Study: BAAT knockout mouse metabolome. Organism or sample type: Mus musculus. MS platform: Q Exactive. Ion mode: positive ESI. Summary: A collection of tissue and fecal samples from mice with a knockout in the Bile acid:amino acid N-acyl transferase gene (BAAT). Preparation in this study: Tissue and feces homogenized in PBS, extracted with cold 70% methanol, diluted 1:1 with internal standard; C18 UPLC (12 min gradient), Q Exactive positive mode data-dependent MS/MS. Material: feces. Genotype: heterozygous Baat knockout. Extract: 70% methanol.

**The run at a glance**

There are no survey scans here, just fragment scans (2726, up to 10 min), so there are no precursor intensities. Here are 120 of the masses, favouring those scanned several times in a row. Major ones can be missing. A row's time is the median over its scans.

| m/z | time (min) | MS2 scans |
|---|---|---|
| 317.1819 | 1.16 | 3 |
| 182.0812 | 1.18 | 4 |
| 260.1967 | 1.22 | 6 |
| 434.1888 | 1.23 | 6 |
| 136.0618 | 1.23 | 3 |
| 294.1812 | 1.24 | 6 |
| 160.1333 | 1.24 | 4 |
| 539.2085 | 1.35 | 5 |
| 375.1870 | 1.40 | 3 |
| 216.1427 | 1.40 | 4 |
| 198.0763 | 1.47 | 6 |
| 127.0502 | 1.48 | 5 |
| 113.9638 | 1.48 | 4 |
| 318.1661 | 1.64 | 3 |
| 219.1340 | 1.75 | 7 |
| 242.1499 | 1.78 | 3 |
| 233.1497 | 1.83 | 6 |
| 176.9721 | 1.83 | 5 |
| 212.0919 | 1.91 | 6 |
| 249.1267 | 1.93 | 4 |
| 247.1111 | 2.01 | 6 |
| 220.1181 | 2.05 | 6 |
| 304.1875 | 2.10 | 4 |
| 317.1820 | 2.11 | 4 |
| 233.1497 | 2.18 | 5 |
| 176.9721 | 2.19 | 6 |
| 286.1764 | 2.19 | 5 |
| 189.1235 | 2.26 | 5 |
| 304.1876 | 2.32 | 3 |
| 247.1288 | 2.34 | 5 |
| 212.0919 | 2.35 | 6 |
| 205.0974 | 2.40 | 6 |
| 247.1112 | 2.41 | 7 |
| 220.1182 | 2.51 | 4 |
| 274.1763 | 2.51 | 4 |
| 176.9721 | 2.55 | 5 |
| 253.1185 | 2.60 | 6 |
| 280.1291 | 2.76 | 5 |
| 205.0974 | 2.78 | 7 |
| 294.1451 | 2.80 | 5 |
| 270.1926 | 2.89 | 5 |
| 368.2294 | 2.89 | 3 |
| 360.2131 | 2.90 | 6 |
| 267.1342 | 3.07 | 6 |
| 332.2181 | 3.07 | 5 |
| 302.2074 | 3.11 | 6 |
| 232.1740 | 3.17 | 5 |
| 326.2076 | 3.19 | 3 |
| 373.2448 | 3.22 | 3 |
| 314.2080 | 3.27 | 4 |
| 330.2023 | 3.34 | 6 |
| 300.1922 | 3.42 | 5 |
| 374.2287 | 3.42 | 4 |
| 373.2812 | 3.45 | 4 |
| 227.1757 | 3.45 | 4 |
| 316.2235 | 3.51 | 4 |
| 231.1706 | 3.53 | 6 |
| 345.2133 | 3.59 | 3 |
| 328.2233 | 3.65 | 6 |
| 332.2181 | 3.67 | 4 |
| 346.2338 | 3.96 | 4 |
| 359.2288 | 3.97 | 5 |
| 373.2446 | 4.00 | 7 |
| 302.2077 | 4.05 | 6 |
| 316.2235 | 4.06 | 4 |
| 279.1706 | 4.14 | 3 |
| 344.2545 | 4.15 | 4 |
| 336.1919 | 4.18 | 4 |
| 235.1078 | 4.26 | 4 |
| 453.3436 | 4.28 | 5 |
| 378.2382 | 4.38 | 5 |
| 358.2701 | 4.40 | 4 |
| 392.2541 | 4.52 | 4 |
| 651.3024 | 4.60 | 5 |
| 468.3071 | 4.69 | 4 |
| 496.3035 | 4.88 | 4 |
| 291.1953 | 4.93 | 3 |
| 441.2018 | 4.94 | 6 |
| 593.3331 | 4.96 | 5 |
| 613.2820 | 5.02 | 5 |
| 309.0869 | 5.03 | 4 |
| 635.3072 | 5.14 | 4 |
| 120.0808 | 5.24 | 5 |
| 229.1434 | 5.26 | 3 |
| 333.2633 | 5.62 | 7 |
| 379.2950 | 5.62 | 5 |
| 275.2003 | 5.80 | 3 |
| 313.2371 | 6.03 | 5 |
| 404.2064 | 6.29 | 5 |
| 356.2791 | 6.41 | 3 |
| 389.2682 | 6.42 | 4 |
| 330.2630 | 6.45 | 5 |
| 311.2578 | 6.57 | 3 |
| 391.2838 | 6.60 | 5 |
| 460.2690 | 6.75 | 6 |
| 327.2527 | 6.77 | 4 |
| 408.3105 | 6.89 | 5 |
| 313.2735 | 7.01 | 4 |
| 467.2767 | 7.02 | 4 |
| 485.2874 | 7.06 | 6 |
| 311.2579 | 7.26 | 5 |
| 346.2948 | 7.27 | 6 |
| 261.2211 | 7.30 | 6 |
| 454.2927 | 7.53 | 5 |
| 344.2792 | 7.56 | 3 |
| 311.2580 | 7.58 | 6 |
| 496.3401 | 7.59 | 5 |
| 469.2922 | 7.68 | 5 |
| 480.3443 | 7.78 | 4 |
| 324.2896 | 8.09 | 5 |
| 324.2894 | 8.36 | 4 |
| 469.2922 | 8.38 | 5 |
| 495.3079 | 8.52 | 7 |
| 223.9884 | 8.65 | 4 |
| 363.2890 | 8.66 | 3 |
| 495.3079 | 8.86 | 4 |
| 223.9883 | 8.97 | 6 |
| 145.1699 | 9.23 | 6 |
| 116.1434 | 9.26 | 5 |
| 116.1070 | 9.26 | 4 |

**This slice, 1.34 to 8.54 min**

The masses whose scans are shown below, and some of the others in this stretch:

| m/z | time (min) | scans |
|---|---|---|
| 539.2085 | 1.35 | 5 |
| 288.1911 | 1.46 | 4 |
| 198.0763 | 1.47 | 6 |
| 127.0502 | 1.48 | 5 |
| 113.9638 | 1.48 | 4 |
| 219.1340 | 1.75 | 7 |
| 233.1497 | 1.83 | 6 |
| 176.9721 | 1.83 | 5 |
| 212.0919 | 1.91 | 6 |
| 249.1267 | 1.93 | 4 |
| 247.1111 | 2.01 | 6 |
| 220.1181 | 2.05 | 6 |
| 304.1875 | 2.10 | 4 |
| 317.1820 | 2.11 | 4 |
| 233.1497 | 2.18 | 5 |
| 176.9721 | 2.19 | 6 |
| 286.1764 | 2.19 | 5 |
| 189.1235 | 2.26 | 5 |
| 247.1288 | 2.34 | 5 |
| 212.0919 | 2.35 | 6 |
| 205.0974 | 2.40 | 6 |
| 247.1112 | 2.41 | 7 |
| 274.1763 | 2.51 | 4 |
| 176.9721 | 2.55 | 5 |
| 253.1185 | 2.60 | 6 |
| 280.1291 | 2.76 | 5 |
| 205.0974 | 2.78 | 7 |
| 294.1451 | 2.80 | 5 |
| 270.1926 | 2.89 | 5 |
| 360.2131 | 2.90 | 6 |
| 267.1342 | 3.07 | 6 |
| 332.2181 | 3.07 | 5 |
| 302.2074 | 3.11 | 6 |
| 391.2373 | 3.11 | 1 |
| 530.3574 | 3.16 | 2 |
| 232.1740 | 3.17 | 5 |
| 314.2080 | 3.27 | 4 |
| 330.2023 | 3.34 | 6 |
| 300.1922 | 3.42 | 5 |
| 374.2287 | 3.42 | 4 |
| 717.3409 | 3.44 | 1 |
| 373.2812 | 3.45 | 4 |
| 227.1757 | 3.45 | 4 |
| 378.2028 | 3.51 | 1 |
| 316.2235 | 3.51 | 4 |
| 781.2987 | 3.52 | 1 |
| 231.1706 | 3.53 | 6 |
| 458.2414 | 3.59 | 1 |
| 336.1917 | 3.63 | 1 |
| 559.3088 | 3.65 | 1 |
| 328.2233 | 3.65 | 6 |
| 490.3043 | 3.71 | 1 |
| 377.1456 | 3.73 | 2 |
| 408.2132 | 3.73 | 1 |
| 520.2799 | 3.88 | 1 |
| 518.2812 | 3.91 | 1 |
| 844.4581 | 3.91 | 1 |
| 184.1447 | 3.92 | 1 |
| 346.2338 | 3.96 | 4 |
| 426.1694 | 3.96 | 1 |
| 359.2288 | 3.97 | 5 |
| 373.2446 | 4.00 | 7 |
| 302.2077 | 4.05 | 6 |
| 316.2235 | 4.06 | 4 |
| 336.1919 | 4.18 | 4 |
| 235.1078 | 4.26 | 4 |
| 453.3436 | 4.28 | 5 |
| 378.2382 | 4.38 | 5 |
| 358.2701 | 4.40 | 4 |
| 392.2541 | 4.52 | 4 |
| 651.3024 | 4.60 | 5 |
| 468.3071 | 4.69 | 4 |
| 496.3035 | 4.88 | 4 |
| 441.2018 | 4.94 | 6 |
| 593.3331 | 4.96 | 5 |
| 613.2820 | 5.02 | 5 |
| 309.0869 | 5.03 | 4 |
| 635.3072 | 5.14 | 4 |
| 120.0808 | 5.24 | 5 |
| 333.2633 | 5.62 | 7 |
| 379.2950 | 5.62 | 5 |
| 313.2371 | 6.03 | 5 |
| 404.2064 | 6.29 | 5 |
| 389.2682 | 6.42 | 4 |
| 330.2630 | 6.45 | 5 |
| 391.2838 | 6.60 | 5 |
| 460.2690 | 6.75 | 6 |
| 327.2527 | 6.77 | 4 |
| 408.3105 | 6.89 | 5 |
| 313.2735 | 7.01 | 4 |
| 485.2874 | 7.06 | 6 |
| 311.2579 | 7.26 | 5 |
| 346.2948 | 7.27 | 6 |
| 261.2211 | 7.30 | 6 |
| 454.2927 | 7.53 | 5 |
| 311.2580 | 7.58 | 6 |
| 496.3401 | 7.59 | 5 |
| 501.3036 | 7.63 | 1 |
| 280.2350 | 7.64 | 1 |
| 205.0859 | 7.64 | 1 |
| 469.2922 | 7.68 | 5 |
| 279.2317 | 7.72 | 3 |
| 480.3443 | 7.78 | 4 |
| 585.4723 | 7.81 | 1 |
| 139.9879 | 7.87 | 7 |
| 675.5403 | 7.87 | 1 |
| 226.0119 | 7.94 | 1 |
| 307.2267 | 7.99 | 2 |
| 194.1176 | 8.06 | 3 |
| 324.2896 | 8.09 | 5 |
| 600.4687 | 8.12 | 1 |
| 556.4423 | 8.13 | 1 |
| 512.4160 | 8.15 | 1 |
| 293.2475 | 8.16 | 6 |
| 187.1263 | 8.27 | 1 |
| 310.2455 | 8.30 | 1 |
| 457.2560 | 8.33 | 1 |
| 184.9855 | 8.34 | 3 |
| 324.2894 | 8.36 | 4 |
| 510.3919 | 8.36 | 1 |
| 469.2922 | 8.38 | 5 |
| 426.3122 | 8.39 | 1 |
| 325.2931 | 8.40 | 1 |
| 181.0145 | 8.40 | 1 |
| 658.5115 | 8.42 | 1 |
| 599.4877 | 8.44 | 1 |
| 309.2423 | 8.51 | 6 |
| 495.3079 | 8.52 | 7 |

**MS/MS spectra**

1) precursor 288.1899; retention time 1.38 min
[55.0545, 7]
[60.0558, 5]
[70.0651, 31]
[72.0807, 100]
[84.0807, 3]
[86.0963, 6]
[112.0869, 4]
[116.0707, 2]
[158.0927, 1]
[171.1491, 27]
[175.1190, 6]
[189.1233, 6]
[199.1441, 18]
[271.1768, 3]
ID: Low-mass fragments fit 171.1491 C9H19N2O+, 86.0963 C5H12N+, 72.0807 C4H10N+, 70.0651 C4H8N+, 55.0545 C4H7+.

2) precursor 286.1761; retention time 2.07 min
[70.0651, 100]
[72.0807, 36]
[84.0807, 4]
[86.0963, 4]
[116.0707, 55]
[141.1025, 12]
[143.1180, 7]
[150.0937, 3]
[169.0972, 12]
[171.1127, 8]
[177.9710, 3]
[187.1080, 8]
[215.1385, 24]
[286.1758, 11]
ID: Tentatively Ala-Pro-Val, CC(N)C(=O)N1CCCC1C(=O)NC(C(=O)O)C(C)C or a related isomer (C13H23N3O4, [M+H]+).
Peak assignments: m/z 70.0651 C4H8N+; m/z 72.0807 C4H10N+; m/z 84.0807 C5H10N+; m/z 86.0963 C5H12N+; m/z 116.0707 C5H10NO2+; m/z 141.1025 C7H13N2O+; m/z 143.1180 C7H15N2O+; m/z 169.0972 C8H13N2O2+; m/z 171.1127 C8H15N2O2+; m/z 187.1080 C8H15N2O3+ (C5H9NO lost); m/z 215.1385 C10H19N2O3+ (C3H5NO lost); m/z 286.1758 C13H24N3O4+ (precursor)

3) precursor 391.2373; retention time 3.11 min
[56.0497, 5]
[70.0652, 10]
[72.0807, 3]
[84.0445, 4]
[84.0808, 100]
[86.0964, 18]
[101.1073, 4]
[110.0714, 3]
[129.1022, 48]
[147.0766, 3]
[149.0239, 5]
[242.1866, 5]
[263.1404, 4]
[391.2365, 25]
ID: Tentatively Leu-Lys-Met, CSCCC(NC(=O)C(CCCCN)NC(=O)C(N)CC(C)C)C(=O)O or a related isomer (C17H34N4O4S, [M+H]+).
Peak assignments: m/z 56.0497 C3H6N+; m/z 70.0652 C4H8N+; m/z 84.0445 C4H6NO+; m/z 84.0808 C5H10N+; m/z 86.0964 C5H12N+; m/z 129.1022 C6H13N2O+; m/z 149.0239 C8H5O3+; m/z 242.1866 C12H24N3O2+; m/z 391.2365 C17H35N4O4S+ (precursor)

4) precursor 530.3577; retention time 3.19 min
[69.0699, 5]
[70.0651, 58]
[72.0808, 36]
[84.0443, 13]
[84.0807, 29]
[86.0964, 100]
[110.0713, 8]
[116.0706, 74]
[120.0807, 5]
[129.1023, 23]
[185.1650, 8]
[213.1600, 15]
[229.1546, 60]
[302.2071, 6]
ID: Low-mass fragments fit 129.1023 C6H13N2O+, 120.0807 C8H10N+, 116.0706 C5H10NO2+, 110.0713 C5H8N3+, 86.0964 C5H12N+, 84.0807 C5H10N+, 84.0443 C4H6NO+, 72.0808 C4H10N+, 70.0651 C4H8N+, 69.0699 C5H9+. Candidate ion formulas, none certain: C30H48N3O5+, score 0.10.

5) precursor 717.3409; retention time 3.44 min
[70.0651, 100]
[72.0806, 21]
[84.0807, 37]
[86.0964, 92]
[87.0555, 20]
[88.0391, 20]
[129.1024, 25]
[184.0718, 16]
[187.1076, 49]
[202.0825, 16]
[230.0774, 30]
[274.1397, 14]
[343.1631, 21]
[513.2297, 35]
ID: Low-mass fragments fit 129.1024 C6H13N2O+, 88.0391 C3H6NO2+, 87.0555 C3H7N2O+, 86.0964 C5H12N+, 84.0807 C5H10N+, 72.0806 C4H10N+, 70.0651 C4H8N+. Candidate ion formulas, none certain: C28H53N4O17+, score 0.10.

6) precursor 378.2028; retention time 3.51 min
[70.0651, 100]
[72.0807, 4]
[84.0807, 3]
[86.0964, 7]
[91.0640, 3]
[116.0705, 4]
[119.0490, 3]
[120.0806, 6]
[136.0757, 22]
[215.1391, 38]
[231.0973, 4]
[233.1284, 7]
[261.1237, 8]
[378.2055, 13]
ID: Tentatively Tyr-Pro-Val, CC(C)C(NC(=O)C1CCCN1C(=O)C(N)Cc1ccc(O)cc1)C(=O)O or a related isomer (C19H27N3O5, [M+H]+).
Peak assignments: m/z 70.0651 C4H8N+; m/z 72.0807 C4H10N+; m/z 86.0964 C5H12N+; m/z 120.0806 C8H10N+; m/z 136.0757 C8H10NO+; m/z 215.1391 C10H19N2O3+; m/z 231.0973 C9H15N2O5+; m/z 233.1284 C13H17N2O2+; m/z 261.1237 C14H17N2O3+; m/z 378.2055 C19H28N3O5+ (precursor)

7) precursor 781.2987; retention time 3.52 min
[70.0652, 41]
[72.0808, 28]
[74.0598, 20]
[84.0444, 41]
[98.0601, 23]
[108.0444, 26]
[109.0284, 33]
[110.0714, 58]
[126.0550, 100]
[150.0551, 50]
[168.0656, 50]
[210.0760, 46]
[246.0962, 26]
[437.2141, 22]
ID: Best ion formula, uncertain: C31H49N4O19+.
Peak assignments: m/z 70.0652 C4H8N+; m/z 72.0808 C4H10N+; m/z 74.0598 C3H8NO+; m/z 84.0444 C4H6NO+; m/z 98.0601 C5H8NO+; m/z 108.0444 C6H6NO+; m/z 109.0284 C6H5O2+; m/z 110.0714 C5H8N3+; m/z 126.0550 C6H8NO2+; m/z 150.0551 C8H8NO2+; m/z 168.0656 C8H10NO3+; m/z 210.0760 C10H12NO4+; m/z 246.0962 C10H16NO6+; m/z 437.2141 C18H33N2O10+

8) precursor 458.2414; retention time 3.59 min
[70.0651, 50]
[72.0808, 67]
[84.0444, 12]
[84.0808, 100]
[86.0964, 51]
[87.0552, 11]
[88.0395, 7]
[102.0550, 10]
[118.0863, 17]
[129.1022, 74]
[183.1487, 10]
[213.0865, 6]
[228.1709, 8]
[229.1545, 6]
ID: Best ion formula, uncertain: C20H36N5O5S+. This ion alone may not settle the call.
Peak assignments: m/z 70.0651 C4H8N+; m/z 72.0808 C4H10N+; m/z 84.0444 C4H6NO+; m/z 84.0808 C5H10N+; m/z 86.0964 C5H12N+; m/z 87.0552 C3H7N2O+; m/z 88.0395 C3H6NO2+; m/z 102.0550 C4H8NO2+; m/z 118.0863 C5H12NO2+; m/z 129.1022 C6H13N2O+; m/z 183.1487 C10H19N2O+; m/z 213.0865 C9H13N2O4+; m/z 228.1709 C11H22N3O2+; m/z 229.1545 C11H21N2O3+

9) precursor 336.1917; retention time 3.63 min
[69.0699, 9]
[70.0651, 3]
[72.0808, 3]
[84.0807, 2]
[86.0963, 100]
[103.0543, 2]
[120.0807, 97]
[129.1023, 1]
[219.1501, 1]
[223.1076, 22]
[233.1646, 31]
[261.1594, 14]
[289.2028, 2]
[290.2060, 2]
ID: Tentatively Leu-Phe-Gly, CC(C)CC(N)C(=O)NC(Cc1ccccc1)C(=O)NCC(=O)O or a related isomer (C17H25N3O4, [M+H]+).
Peak assignments: m/z 69.0699 C5H9+; m/z 86.0963 C5H12N+; m/z 120.0807 C8H10N+; m/z 223.1076 C11H15N2O3+; m/z 233.1646 C14H21N2O+; m/z 261.1594 C15H21N2O2+ (C2H5NO2 lost)
Candidates for C17H25N3O4 [M+H]+, with the chance of each: Leu-Phe-Gly, CC(C)CC(N)C(=O)NC(Cc1ccccc1)C(=O)NCC(=O)O (0.38); Ile-Phe-Gly, CCC(C)C(N)C(=O)NC(Cc1ccccc1)C(=O)NCC(=O)O (0.07); none of these (0.55)

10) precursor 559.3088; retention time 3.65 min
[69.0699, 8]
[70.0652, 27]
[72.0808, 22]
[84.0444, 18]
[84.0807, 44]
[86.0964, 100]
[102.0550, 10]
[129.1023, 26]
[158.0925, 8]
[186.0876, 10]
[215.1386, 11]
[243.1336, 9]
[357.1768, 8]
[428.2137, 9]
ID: Ion C24H43N6O9+, likely [M+H]+ of C24H42N6O9; structure open.
Peak assignments: m/z 69.0699 C5H9+; m/z 70.0652 C4H8N+; m/z 72.0808 C4H10N+; m/z 84.0444 C4H6NO+; m/z 84.0807 C5H10N+; m/z 86.0964 C5H12N+; m/z 102.0550 C4H8NO2+; m/z 129.1023 C6H13N2O+; m/z 158.0925 C6H12N3O2+; m/z 186.0876 C7H12N3O3+; m/z 215.1386 C10H19N2O3+; m/z 243.1336 C11H19N2O4+; m/z 357.1768 C15H25N4O6+; m/z 428.2137 C18H30N5O7+

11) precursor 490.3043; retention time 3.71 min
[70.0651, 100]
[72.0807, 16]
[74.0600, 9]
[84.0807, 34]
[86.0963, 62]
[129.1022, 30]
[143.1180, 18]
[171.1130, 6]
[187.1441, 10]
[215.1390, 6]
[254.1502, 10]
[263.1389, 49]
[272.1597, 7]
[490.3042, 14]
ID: Low-mass fragments fit 171.1130 C8H15N2O2+, 143.1180 C7H15N2O+, 129.1022 C6H13N2O+, 86.0963 C5H12N+, 84.0807 C5H10N+, 74.0600 C3H8NO+, 72.0807 C4H10N+, 70.0651 C4H8N+.

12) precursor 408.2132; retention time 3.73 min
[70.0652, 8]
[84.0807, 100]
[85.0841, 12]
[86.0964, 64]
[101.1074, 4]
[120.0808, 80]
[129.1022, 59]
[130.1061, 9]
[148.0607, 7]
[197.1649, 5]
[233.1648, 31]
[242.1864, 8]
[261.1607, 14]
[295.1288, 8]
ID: Ion C20H30N3O6+, likely [M+H]+ of C20H29N3O6; structure open.
Peak assignments: m/z 70.0652 C4H8N+; m/z 84.0807 C5H10N+; m/z 86.0964 C5H12N+; m/z 101.1074 C5H13N2+; m/z 120.0808 C8H10N+; m/z 129.1022 C6H13N2O+; m/z 148.0607 C5H10NO4+; m/z 197.1649 C11H21N2O+; m/z 233.1648 C14H21N2O+; m/z 242.1864 C12H24N3O2+; m/z 295.1288 C14H19N2O5+
Candidates for C20H29N3O6 [M+H]+, with the chance of each: Ile-Phe-Glu, CCC(C)C(N)C(=O)NC(Cc1ccccc1)C(=O)NC(CCC(=O)O)C(=O)O (0.17); Leu-Phe-Glu, CC(C)CC(N)C(=O)NC(Cc1ccccc1)C(=O)NC(CCC(=O)O)C(=O)O (0.12); none of these (0.71)

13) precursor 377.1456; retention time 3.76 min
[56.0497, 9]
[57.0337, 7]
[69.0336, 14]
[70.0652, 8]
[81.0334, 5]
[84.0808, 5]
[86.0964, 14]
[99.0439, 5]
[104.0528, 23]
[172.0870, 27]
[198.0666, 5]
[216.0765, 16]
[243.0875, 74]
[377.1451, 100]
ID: [M+H]+ of C17H20N4O6, probably Riboflavin, Cc1cc2nc3c(=O)[nH]c(=O)nc-3n(CC(O)C(O)C(O)CO)c2cc1C. Class: Pteridines and derivatives.
Peak assignments: m/z 56.0497 C3H6N+; m/z 57.0337 C3H5O+; m/z 69.0336 C4H5O+; m/z 70.0652 C4H8N+; m/z 81.0334 C5H5O+; m/z 84.0808 C5H10N+; m/z 86.0964 C5H12N+; m/z 99.0439 C5H7O2+; m/z 172.0870 C10H10N3+; m/z 198.0666 C11H8N3O+; m/z 216.0765 C11H10N3O2+; m/z 243.0875 C12H11N4O2+ (*n1c2nc(=O)[nH]c(=O)c-2nc2cc(C)c(C)cc21); m/z 377.1451 C17H21N4O6+ (precursor)
Candidates for C17H20N4O6 [M+H]+, with the chance of each: Riboflavin, Cc1cc2nc3c(=O)[nH]c(=O)nc-3n(CC(O)C(O)C(O)CO)c2cc1C (0.87); none of these (0.13)

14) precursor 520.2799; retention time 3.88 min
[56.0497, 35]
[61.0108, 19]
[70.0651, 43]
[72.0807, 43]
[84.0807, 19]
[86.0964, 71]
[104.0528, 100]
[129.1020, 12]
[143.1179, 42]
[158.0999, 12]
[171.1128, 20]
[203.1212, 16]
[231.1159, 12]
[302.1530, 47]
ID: Low-mass fragments fit 171.1128 C8H15N2O2+, 143.1179 C7H15N2O+, 129.1020 C6H13N2O+, 86.0964 C5H12N+, 84.0807 C5H10N+, 72.0807 C4H10N+, 70.0651 C4H8N+, 56.0497 C3H6N+. Candidate ion formulas, none certain: C22H42N5O7S+, score 0.31.

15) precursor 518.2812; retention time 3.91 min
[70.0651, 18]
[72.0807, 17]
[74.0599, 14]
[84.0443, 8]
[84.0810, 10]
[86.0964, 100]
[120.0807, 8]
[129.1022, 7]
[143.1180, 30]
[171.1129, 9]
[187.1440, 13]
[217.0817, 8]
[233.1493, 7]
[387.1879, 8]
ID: Best ion formula, uncertain: C22H40N5O9+. A better scan would help confirm this.
Peak assignments: m/z 70.0651 C4H8N+; m/z 72.0807 C4H10N+; m/z 74.0599 C3H8NO+; m/z 84.0443 C4H6NO+; m/z 84.0810 C5H10N+; m/z 86.0964 C5H12N+; m/z 120.0807 C8H10N+; m/z 129.1022 C6H13N2O+; m/z 143.1180 C7H15N2O+; m/z 171.1129 C8H15N2O2+; m/z 187.1440 C9H19N2O2+; m/z 217.0817 C8H13N2O5+; m/z 233.1493 C10H21N2O4+; m/z 387.1879 C16H27N4O7+

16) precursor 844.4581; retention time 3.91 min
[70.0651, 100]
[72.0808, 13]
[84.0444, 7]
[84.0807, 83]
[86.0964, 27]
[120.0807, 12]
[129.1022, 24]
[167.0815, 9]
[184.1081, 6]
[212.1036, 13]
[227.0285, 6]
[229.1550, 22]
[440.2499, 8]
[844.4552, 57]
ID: Low-mass fragments fit 167.0815 C8H11N2O2+, 129.1022 C6H13N2O+, 120.0807 C8H10N+, 86.0964 C5H12N+, 84.0807 C5H10N+, 84.0444 C4H6NO+, 72.0808 C4H10N+, 70.0651 C4H8N+.

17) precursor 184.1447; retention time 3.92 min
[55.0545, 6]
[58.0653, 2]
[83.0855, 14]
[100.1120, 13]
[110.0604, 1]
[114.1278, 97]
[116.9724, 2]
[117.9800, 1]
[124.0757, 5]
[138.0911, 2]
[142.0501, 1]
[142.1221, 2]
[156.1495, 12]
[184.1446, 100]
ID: Ion C9H18N3O+, likely [M+H]+ of C9H17N3O; structure open. Class: Carboxylic acids and derivatives.
Peak assignments: m/z 55.0545 C4H7+; m/z 83.0855 C6H11+; m/z 100.1120 C6H14N+ (C3H4N2O lost); m/z 114.1278 C7H16N+ (C2H2N2O lost); m/z 124.0757 C7H10NO+ (C2H8N2 lost); m/z 156.1495 C8H18N3+ (CO lost); m/z 184.1446 C9H18N3O+ (precursor)
Candidates for C9H17N3O [M+H]+, with the chance of each: CCCCCC1C(=O)N=C(N)N1C (in silico) (0.16); none of these (0.84)

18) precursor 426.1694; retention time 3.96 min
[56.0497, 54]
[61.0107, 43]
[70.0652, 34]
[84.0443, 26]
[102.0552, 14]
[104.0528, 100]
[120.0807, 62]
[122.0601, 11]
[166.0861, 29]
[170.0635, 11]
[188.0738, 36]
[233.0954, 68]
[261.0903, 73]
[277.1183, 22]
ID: Tentatively Met-Glu-Phe, CSCCC(N)C(=O)NC(CCC(=O)O)C(=O)NC(Cc1ccccc1)C(=O)O or a related isomer (C19H27N3O6S, [M+H]+).
Peak assignments: m/z 56.0497 C3H6N+; m/z 61.0107 C2H5S+; m/z 70.0652 C4H8N+; m/z 84.0443 C4H6NO+; m/z 102.0552 C4H8NO2+; m/z 104.0528 C4H10NS+; m/z 120.0807 C8H10N+; m/z 122.0601 C7H8NO+; m/z 166.0861 C9H12NO2+; m/z 170.0635 C8H12NOS+; m/z 188.0738 C8H14NO2S+; m/z 277.1183 C14H17N2O4+

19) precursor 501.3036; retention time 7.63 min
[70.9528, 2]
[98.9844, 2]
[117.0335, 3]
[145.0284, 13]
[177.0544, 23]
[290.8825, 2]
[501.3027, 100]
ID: A weak lead: MGMG 15:0, C24H46O9, [M+Na]+. This ion alone may not settle the call.
Peak assignments: m/z 117.0335 C8H5O+; m/z 145.0284 C9H5O2+; m/z 177.0544 C10H9O3+; m/z 501.3027 C24H46NaO9+ (precursor)

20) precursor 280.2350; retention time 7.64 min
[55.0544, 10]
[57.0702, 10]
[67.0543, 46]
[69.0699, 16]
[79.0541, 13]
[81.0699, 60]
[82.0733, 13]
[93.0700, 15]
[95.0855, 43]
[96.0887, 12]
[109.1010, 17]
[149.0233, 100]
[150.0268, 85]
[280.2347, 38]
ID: Composition C18H31O2+; not identified further. What was isolated is the M+1 isotope of that ion.

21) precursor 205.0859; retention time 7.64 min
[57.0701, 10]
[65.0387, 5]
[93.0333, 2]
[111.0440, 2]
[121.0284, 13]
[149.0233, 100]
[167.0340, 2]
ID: [M+H-H2O]+ of C12H14O4, probably Monobutyl phthalate, CCCCOC(=O)c1ccccc1C(=O)O. Class: Benzene and substituted derivatives.
Peak assignments: m/z 57.0701 C4H9+ (*CCCC); m/z 65.0387 C5H5+; m/z 121.0284 C7H5O2+ (*c1ccccc1C(=O)O); m/z 149.0233 C8H5O3+ (*C(=O)c1ccccc1C(=O)O)
Candidates for C12H14O4 [M+H-H2O]+, with the chance of each: Monobutyl phthalate, CCCCOC(=O)c1ccccc1C(=O)O (0.82); none of these (0.18)

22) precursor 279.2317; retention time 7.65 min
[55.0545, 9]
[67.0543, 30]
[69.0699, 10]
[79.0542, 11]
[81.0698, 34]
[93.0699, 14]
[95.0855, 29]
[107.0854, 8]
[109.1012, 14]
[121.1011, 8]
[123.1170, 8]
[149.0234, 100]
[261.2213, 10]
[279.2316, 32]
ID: Composition C18H31O2+; not identified further.
Peak assignments: m/z 55.0545 C4H7+; m/z 67.0543 C5H7+; m/z 69.0699 C5H9+; m/z 79.0542 C6H7+; m/z 81.0698 C6H9+; m/z 93.0699 C7H9+; m/z 95.0855 C7H11+; m/z 107.0854 C8H11+; m/z 109.1012 C8H13+; m/z 121.1011 C9H13+; m/z 123.1170 C9H15+; m/z 261.2213 C18H29O+ (H2O lost); m/z 279.2316 C18H31O2+ (precursor)

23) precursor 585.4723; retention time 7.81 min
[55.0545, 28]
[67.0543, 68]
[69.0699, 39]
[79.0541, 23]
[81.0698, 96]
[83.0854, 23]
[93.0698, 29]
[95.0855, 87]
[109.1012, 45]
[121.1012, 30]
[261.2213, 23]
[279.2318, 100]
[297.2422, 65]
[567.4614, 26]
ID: Best ion formula, uncertain: C34H65O7+.
Peak assignments: m/z 55.0545 C4H7+; m/z 67.0543 C5H7+; m/z 69.0699 C5H9+; m/z 79.0541 C6H7+; m/z 81.0698 C6H9+; m/z 83.0854 C6H11+; m/z 93.0698 C7H9+; m/z 95.0855 C7H11+; m/z 109.1012 C8H13+; m/z 121.1012 C9H13+; m/z 261.2213 C18H29O+; m/z 279.2318 C18H31O2+; m/z 297.2422 C18H33O3+; m/z 567.4614 C34H63O6+ (H2O lost)

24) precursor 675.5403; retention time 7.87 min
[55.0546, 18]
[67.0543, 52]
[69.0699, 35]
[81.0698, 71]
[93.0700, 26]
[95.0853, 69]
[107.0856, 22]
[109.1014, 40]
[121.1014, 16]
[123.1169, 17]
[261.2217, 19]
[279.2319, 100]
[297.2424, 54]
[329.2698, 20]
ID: Candidate ion formulas, none certain: C38H75O9+, score 0.88. The first would be C38H74O9 as [M+H]+. If C38H75O9+: peaks explained: 297.2424 C18H33O3+, 279.2319 C18H31O2+, 261.2217 C18H29O+, 123.1169 C9H15+, 121.1014 C9H13+, 109.1014 C8H13+, 107.0856 C8H11+, 95.0853 C7H11+, 93.0700 C7H9+, 81.0698 C6H9+, 69.0699 C5H9+, 67.0543 C5H7+, 55.0546 C4H7+.

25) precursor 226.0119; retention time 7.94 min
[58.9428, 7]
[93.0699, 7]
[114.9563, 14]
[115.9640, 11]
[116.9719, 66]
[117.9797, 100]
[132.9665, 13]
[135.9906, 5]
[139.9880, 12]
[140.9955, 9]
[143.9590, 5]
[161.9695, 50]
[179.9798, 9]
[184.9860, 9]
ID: Likely inorganic or metal-containing ion.

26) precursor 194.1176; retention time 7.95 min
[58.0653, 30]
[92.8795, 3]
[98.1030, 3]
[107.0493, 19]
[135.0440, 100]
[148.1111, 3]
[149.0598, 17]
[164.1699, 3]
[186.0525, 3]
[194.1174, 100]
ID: [M]+ of C11H16NO2; best candidate, uncertain: (4-carboxyphenyl)methyl-trimethylazanium, C[N+](C)(C)Cc1ccc(C(=O)O)cc1.
Peak assignments: m/z 58.0653 C3H8N+; m/z 107.0493 C7H7O+ (C4H9NO lost); m/z 135.0440 C8H7O2+ (C3H9N lost); m/z 149.0598 C9H9O2+ (C2H7N lost); m/z 194.1174 C11H16NO2+ (precursor)
Candidates for C11H16NO2 [M]+, with the chance of each: (4-carboxyphenyl)methyl-trimethylazanium, C[N+](C)(C)Cc1ccc(C(=O)O)cc1 (0.56); (3-carboxyphenyl)methyl-trimethylazanium, C[N+](C)(C)Cc1cccc(C(=O)O)c1 (0.06); none of these (0.38)

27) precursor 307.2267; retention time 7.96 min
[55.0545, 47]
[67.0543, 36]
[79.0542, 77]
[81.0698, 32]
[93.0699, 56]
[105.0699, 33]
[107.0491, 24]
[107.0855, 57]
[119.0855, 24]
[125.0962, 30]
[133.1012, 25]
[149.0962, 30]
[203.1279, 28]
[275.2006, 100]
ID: A weak lead: FA 18:4;O methyl ester, C19H30O3, [M+H]+.
Peak assignments: m/z 55.0545 C4H7+; m/z 67.0543 C5H7+; m/z 79.0542 C6H7+; m/z 81.0698 C6H9+; m/z 93.0699 C7H9+; m/z 105.0699 C8H9+; m/z 107.0491 C7H7O+; m/z 107.0855 C8H11+; m/z 119.0855 C9H11+; m/z 125.0962 C8H13O+; m/z 133.1012 C10H13+; m/z 149.0962 C10H13O+; m/z 275.2006 C18H27O2+ (CH4O lost)

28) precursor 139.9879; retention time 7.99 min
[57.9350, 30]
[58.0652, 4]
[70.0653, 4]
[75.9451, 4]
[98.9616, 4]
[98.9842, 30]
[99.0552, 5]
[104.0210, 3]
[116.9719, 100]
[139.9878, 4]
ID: Likely inorganic or metal-containing ion.

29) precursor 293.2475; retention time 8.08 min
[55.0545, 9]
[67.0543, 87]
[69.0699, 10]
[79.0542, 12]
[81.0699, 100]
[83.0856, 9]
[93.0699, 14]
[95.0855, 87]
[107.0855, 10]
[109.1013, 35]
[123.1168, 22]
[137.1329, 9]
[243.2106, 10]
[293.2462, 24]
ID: A weak lead: FA 18:3 methyl ester, C19H32O2, [M+H]+.
Peak assignments: m/z 55.0545 C4H7+; m/z 67.0543 C5H7+; m/z 69.0699 C5H9+; m/z 79.0542 C6H7+; m/z 81.0699 C6H9+; m/z 83.0856 C6H11+; m/z 93.0699 C7H9+; m/z 95.0855 C7H11+; m/z 107.0855 C8H11+; m/z 109.1013 C8H13+; m/z 123.1168 C9H15+; m/z 137.1329 C10H17+; m/z 243.2106 C18H27+; m/z 293.2462 C19H33O2+ (precursor)

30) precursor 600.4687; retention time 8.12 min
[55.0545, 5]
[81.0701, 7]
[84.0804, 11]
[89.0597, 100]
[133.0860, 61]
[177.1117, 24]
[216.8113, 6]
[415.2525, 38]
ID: [M+NH4]+ of C30H62O10; probably Polidocanol, CCCCCCCCCCCCOCCOCCOCCOCCOCCOCCOCCOCCOCCO or a near isomer.
Peak assignments: m/z 55.0545 C4H7+; m/z 81.0701 C6H9+; m/z 89.0597 C4H9O2+; m/z 133.0860 C6H13O3+; m/z 177.1117 C8H17O4+; m/z 415.2525 C18H39O10+

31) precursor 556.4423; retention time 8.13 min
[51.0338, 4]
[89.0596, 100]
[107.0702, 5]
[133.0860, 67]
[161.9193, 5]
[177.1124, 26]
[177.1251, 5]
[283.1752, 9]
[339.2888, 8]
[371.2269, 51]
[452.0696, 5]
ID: [M+NH4]+ of C28H58O9; probably Octaethylene glycol monododecyl ether, CCCCCCCCCCCCOCCOCCOCCOCCOCCOCCOCCOCCO or a near isomer. Class: Organooxygen compounds.
Peak assignments: m/z 89.0596 C4H9O2+; m/z 107.0702 C4H11O3+; m/z 133.0860 C6H13O3+; m/z 177.1124 C8H17O4+; m/z 283.1752 C12H27O7+; m/z 371.2269 C16H35O9+

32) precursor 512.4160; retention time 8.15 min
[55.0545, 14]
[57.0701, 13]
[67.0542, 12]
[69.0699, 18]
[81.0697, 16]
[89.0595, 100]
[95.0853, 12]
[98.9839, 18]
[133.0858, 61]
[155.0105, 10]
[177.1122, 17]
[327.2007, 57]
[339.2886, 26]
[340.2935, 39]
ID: Tentatively Dodecylheptaglycol, CCCCCCCCCCCCOCCOCCOCCOCCOCCOCCOCCO or a related isomer (C26H54O8, [M+NH4]+).
Peak assignments: m/z 55.0545 C4H7+; m/z 57.0701 C4H9+; m/z 67.0542 C5H7+; m/z 69.0699 C5H9+; m/z 81.0697 C6H9+; m/z 89.0595 C4H9O2+; m/z 95.0853 C7H11+; m/z 133.0858 C6H13O3+; m/z 177.1122 C8H17O4+; m/z 327.2007 C14H31O8+
Candidates for C26H54O8 [M+NH4]+, with the chance of each: Dodecylheptaglycol, CCCCCCCCCCCCOCCOCCOCCOCCOCCOCCOCCO (0.39); CCCCCCOCCOCCOCCOCCOCCOCCOCCOCCCCCC (0.05); CCCCCCCCCCCCC(O)COCCOCCOCCOCCOCCOCCO (0.03); none of these (0.53)

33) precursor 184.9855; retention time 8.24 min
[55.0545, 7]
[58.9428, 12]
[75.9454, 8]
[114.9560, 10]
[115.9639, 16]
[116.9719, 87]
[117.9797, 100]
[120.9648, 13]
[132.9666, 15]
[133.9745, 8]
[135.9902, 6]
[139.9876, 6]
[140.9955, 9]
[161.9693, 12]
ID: Likely inorganic or metal-containing ion.

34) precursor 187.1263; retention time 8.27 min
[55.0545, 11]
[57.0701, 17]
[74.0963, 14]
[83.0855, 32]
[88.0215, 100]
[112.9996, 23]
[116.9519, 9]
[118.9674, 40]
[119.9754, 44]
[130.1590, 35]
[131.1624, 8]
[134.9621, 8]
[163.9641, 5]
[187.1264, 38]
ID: [M+H]+ of C9H18N2S, probably 3-cyclohexyl-1,1-dimethylthiourea, CN(C)C(=S)NC1CCCCC1.
Peak assignments: m/z 55.0545 C4H7+; m/z 57.0701 C4H9+; m/z 74.0963 C4H12N+; m/z 83.0855 C6H11+ (*C1CCCCC1); m/z 88.0215 C3H6NS+ (C6H13N lost); m/z 187.1264 C9H19N2S+ (precursor)
Candidates for C9H18N2S [M+H]+, with the chance of each: 3-cyclohexyl-1,1-dimethylthiourea, CN(C)C(=S)NC1CCCCC1 (0.71); none of these (0.29)

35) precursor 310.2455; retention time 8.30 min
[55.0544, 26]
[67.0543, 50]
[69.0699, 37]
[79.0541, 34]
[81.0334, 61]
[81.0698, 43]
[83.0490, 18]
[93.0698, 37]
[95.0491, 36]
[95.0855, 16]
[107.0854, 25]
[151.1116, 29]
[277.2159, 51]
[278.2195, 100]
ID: Composition C19H33O3+; not identified further. What was isolated is the M+1 isotope of that ion.

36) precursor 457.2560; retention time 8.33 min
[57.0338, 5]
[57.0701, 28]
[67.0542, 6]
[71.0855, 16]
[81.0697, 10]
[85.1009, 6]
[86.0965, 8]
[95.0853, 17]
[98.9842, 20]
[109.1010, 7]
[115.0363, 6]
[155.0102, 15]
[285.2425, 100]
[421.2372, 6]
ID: A weak lead: LPG 14:0, C20H41O9P, [M+H]+.
Peak assignments: m/z 57.0338 C3H5O+; m/z 57.0701 C4H9+; m/z 67.0542 C5H7+; m/z 71.0855 C5H11+; m/z 81.0697 C6H9+; m/z 85.1009 C6H13+; m/z 95.0853 C7H11+; m/z 98.9842 H4O4P+; m/z 109.1010 C8H13+; m/z 155.0102 C3H8O5P+; m/z 285.2425 C17H33O3+

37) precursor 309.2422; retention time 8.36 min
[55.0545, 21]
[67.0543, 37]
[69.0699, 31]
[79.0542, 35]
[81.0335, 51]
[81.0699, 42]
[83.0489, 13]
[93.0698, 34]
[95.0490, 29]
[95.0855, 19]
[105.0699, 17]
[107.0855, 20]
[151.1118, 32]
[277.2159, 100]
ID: A weak lead: FA 18:3;O methyl ester, C19H32O3, [M+H]+.
Peak assignments: m/z 55.0545 C4H7+; m/z 67.0543 C5H7+; m/z 69.0699 C5H9+; m/z 79.0542 C6H7+; m/z 81.0335 C5H5O+; m/z 81.0699 C6H9+; m/z 83.0489 C5H7O+; m/z 93.0698 C7H9+; m/z 95.0490 C6H7O+; m/z 95.0855 C7H11+; m/z 105.0699 C8H9+; m/z 107.0855 C8H11+; m/z 151.1118 C10H15O+; m/z 277.2159 C18H29O2+ (CH4O lost)

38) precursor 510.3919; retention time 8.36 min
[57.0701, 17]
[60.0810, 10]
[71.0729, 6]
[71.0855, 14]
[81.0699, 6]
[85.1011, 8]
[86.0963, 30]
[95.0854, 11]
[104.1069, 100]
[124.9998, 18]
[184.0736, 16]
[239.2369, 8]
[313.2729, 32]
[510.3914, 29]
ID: Ion C26H57NO6P+, likely [M+H]+ of C26H56NO6P; structure open.
Peak assignments: m/z 57.0701 C4H9+; m/z 60.0810 C3H10N+; m/z 71.0855 C5H11+; m/z 81.0699 C6H9+; m/z 85.1011 C6H13+; m/z 86.0963 C5H12N+; m/z 95.0854 C7H11+; m/z 104.1069 C5H14NO+; m/z 124.9998 C2H6O4P+; m/z 184.0736 C5H15NO4P+; m/z 239.2369 C16H31O+; m/z 313.2729 C19H37O3+; m/z 510.3914 C26H57NO6P+ (precursor)

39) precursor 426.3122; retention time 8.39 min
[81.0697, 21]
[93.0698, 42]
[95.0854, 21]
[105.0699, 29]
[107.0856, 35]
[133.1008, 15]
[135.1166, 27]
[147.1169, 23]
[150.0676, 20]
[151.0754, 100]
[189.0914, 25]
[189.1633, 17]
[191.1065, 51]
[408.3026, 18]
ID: Mass differences fit H2O to 408.3026. Low-mass fragments fit 147.1169 C11H15+, 135.1166 C10H15+, 133.1008 C10H13+, 107.0856 C8H11+, 105.0699 C8H9+, 95.0854 C7H11+, 93.0698 C7H9+, 81.0697 C6H9+. Candidate ion formulas, none certain: C24H45NO3P+, score 0.24; C26H40N3O2+, score 0.16.

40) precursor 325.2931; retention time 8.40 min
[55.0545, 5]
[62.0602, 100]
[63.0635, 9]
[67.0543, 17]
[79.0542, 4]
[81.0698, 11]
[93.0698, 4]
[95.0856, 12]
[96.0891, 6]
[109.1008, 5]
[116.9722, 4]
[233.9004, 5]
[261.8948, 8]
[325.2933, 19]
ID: Likely the lipid NAE 18:2 (C20H37NO2, [M+H]+). What was isolated is the M+1 isotope of that ion.

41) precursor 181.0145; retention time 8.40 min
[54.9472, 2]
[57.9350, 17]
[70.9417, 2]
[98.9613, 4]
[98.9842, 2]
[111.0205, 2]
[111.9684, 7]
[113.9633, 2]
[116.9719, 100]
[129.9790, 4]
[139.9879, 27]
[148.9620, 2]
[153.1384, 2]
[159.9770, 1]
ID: Likely inorganic or metal-containing ion.

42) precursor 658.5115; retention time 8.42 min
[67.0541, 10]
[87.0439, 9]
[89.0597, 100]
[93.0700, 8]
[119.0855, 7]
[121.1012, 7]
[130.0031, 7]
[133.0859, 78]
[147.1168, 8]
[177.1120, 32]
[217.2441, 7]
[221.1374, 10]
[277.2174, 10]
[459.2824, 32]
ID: Ion C33H72NO11+, likely [M+NH4]+ of C33H68O11; structure open.
Peak assignments: m/z 67.0541 C5H7+; m/z 87.0439 C4H7O2+; m/z 89.0597 C4H9O2+; m/z 93.0700 C7H9+; m/z 119.0855 C9H11+; m/z 121.1012 C9H13+; m/z 133.0859 C6H13O3+; m/z 147.1168 C11H15+; m/z 177.1120 C8H17O4+; m/z 221.1374 C10H21O5+
Candidates for C33H68O11 [M+NH4]+, with the chance of each: C13-Alcohol-10-ethoxylate, CCCCCCCCCCCCCOCCOCCOCCOCCOCCOCCOCCOCCOCCOCCO (0.22); CCCCCCCCCCCC(C)OCCOCCOCCOCCOCCOCCOCCOCCOCCOCCO (0.20); CC(C)CCCCCCCCCCOCCOCCOCCOCCOCCOCCOCCOCCOCCOCCO (0.05); none of these (0.53)

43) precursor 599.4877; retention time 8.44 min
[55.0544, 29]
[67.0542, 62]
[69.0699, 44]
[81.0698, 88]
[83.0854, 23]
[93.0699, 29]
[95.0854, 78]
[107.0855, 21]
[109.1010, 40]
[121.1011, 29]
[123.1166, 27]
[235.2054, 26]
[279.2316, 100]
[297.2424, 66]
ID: Best ion formula, uncertain: C35H67O7+.
Peak assignments: m/z 55.0544 C4H7+; m/z 67.0542 C5H7+; m/z 69.0699 C5H9+; m/z 81.0698 C6H9+; m/z 83.0854 C6H11+; m/z 93.0699 C7H9+; m/z 95.0854 C7H11+; m/z 107.0855 C8H11+; m/z 109.1010 C8H13+; m/z 121.1011 C9H13+; m/z 123.1166 C9H15+; m/z 235.2054 C16H27O+; m/z 279.2316 C18H31O2+; m/z 297.2424 C18H33O3+

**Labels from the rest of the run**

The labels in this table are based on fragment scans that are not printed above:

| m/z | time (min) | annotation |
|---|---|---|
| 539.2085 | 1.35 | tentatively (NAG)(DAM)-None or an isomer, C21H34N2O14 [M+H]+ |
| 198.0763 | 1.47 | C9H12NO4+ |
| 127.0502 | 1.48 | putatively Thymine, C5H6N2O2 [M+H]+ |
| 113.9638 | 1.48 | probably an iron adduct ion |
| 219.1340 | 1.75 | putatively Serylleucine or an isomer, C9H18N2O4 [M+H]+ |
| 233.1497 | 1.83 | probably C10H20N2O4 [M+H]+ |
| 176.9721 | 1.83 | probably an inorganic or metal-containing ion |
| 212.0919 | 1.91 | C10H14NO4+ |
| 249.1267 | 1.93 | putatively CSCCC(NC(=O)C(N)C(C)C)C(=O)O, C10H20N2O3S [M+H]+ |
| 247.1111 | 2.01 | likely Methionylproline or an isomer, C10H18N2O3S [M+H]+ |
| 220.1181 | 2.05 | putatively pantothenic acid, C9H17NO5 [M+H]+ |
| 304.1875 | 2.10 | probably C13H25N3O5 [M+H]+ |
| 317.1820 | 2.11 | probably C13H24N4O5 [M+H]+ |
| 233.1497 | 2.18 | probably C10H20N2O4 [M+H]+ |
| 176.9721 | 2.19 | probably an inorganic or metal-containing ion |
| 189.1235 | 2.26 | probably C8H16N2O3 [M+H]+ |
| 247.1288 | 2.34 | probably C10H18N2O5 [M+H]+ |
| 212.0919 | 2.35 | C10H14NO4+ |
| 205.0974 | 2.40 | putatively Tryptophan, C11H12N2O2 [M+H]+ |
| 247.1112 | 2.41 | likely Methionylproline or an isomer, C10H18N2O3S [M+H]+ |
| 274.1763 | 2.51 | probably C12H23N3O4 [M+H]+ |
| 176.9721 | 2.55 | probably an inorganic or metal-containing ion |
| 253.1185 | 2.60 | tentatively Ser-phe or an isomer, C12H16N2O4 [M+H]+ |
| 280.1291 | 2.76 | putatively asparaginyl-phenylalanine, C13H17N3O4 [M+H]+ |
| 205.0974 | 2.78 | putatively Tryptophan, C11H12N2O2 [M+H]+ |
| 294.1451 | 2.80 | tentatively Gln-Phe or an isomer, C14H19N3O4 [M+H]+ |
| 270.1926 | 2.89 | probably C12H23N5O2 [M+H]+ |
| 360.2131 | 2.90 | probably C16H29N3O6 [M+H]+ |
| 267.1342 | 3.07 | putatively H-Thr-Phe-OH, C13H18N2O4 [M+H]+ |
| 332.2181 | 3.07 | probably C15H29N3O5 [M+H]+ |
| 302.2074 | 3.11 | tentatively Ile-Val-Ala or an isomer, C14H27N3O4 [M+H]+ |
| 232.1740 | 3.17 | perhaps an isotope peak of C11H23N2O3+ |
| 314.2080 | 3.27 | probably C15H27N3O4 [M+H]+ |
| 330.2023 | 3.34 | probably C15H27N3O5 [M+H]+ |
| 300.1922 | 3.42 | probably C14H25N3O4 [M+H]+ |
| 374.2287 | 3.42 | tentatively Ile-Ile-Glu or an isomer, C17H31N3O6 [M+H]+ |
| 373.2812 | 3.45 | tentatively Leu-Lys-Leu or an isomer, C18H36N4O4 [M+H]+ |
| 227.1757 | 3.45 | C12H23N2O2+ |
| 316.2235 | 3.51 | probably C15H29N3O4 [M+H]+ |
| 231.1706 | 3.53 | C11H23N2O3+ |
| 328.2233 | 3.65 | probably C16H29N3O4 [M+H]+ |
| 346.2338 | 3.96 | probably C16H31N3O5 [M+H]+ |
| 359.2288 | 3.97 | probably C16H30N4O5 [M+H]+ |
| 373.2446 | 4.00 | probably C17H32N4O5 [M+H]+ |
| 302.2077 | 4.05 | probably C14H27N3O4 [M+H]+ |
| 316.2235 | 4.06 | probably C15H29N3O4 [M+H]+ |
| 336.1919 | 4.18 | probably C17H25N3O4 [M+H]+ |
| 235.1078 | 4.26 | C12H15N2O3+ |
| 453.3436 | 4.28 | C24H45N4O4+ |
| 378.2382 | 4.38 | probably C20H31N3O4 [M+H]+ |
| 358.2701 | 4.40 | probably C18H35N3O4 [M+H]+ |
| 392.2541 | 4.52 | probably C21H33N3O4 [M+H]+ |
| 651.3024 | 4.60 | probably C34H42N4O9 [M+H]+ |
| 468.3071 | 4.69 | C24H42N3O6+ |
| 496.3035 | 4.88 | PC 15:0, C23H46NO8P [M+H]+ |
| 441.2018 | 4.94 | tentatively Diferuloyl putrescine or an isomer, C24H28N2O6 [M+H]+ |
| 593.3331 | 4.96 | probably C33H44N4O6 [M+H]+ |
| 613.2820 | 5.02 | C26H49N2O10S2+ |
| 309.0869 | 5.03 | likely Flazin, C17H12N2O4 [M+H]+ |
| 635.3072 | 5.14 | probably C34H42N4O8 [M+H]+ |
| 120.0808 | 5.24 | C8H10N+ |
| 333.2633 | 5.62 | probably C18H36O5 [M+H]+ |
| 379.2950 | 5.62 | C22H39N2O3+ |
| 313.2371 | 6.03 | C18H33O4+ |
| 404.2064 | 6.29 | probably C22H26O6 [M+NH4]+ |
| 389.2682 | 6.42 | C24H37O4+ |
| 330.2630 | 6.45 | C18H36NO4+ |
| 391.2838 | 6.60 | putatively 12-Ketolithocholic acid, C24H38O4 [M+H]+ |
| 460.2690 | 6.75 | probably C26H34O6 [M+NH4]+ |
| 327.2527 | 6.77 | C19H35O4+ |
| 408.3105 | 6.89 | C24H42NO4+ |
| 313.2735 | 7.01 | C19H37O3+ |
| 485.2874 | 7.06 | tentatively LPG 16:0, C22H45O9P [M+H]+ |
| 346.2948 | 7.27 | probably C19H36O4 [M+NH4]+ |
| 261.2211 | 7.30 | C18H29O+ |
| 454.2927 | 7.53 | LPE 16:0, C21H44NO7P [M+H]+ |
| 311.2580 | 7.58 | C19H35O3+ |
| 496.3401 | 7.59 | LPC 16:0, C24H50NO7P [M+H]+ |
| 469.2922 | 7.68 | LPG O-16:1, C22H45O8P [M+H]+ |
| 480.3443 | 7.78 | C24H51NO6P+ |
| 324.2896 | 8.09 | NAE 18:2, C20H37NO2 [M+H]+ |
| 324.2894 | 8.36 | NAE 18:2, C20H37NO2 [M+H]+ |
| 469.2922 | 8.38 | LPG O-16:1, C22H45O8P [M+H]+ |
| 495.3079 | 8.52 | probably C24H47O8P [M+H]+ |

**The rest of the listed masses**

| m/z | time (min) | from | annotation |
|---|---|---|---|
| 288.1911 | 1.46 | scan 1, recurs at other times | unassigned (perhaps background, or a peak's tail) |
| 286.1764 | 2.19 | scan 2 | tentatively Ala-Pro-Val or an isomer, C13H23N3O4 [M+H]+ |
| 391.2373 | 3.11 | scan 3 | tentatively Leu-Lys-Met or an isomer, C17H34N4O4S [M+H]+ |
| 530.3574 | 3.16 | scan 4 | unassigned |
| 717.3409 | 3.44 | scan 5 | unassigned |
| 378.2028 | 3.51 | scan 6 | tentatively Tyr-Pro-Val or an isomer, C19H27N3O5 [M+H]+ |
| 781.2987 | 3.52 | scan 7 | tentatively C31H49N4O19+ |
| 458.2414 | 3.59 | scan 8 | tentatively C20H36N5O5S+ |
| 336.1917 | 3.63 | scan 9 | tentatively Leu-Phe-Gly or an isomer, C17H25N3O4 [M+H]+ |
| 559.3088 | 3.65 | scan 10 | probably C24H42N6O9 [M+H]+ |
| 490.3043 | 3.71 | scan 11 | unassigned |
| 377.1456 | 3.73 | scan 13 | likely Riboflavin, C17H20N4O6 [M+H]+ |
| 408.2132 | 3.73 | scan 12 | probably C20H29N3O6 [M+H]+ |
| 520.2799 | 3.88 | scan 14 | unassigned |
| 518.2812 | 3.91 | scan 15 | tentatively C22H40N5O9+ |
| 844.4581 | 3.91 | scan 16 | unassigned |
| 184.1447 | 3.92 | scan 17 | probably C9H17N3O [M+H]+ |
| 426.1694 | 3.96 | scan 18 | tentatively Met-Glu-Phe or an isomer, C19H27N3O6S [M+H]+ |
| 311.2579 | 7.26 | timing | probably [M+H-H2O]+ of the molecule that gives 346.2948 (C19H36O4) |
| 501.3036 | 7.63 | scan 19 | tentatively MGMG 15:0, C24H46O9 [M+Na]+ |
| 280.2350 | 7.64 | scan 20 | perhaps an isotope peak of C18H31O2+ |
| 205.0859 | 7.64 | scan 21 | likely Monobutyl phthalate, C12H14O4 [M+H-H2O]+, usually a lab contaminant |
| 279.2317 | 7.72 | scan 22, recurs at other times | C18H31O2+ (perhaps background, or a peak's tail) |
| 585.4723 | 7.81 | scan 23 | tentatively C34H65O7+ |
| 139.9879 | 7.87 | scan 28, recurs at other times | probably an inorganic or metal-containing ion (perhaps background, or a peak's tail) |
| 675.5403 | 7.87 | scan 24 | unassigned |
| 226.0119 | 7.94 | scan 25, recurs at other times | probably an inorganic or metal-containing ion (perhaps background, or a peak's tail) |
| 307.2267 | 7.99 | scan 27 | tentatively FA 18:4;O methyl ester, C19H30O3 [M+H]+ |
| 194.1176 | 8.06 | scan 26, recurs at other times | tentatively (4-carboxyphenyl)methyl-trimethylazanium, C11H16NO2 [M]+, usually a lab contaminant (perhaps background, or a peak's tail) |
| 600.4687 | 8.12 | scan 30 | likely Polidocanol or an isomer, C30H62O10 [M+NH4]+, usually a lab contaminant |
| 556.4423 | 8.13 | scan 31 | likely Octaethylene glycol monododecyl ether or an isomer, C28H58O9 [M+NH4]+, usually a lab contaminant |
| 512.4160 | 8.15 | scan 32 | tentatively Dodecylheptaglycol or an isomer, C26H54O8 [M+NH4]+, usually a lab contaminant |
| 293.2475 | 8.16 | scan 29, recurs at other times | tentatively FA 18:3 methyl ester, C19H32O2 [M+H]+ (perhaps background, or a peak's tail) |
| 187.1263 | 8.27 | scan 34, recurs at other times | likely 3-cyclohexyl-1,1-dimethylthiourea, C9H18N2S [M+H]+ (perhaps background, or a peak's tail) |
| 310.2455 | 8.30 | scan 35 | perhaps an isotope peak of C19H33O3+ |
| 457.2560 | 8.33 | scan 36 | tentatively LPG 14:0, C20H41O9P [M+H]+ |
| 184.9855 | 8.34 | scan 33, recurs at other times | probably an inorganic or metal-containing ion (perhaps background, or a peak's tail) |
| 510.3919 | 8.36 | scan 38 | probably C26H56NO6P [M+H]+ |
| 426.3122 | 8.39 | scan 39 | unassigned |
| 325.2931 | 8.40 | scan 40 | perhaps an isotope peak of C20H38NO2+ |
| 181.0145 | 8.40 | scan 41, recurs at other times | probably an inorganic or metal-containing ion (perhaps background, or a peak's tail) |
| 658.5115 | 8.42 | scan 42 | probably C33H68O11 [M+NH4]+ |
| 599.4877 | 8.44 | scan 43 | tentatively C35H67O7+ |
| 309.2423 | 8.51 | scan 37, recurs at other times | tentatively FA 18:3;O methyl ester, C19H32O3 [M+H]+ (perhaps background, or a peak's tail) |

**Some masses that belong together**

- At 7.27 min, 2 masses probably come from one molecule, C19H36O4: 346.2948 [M+NH4]+ and 311.2579 [M+H-H2O]+.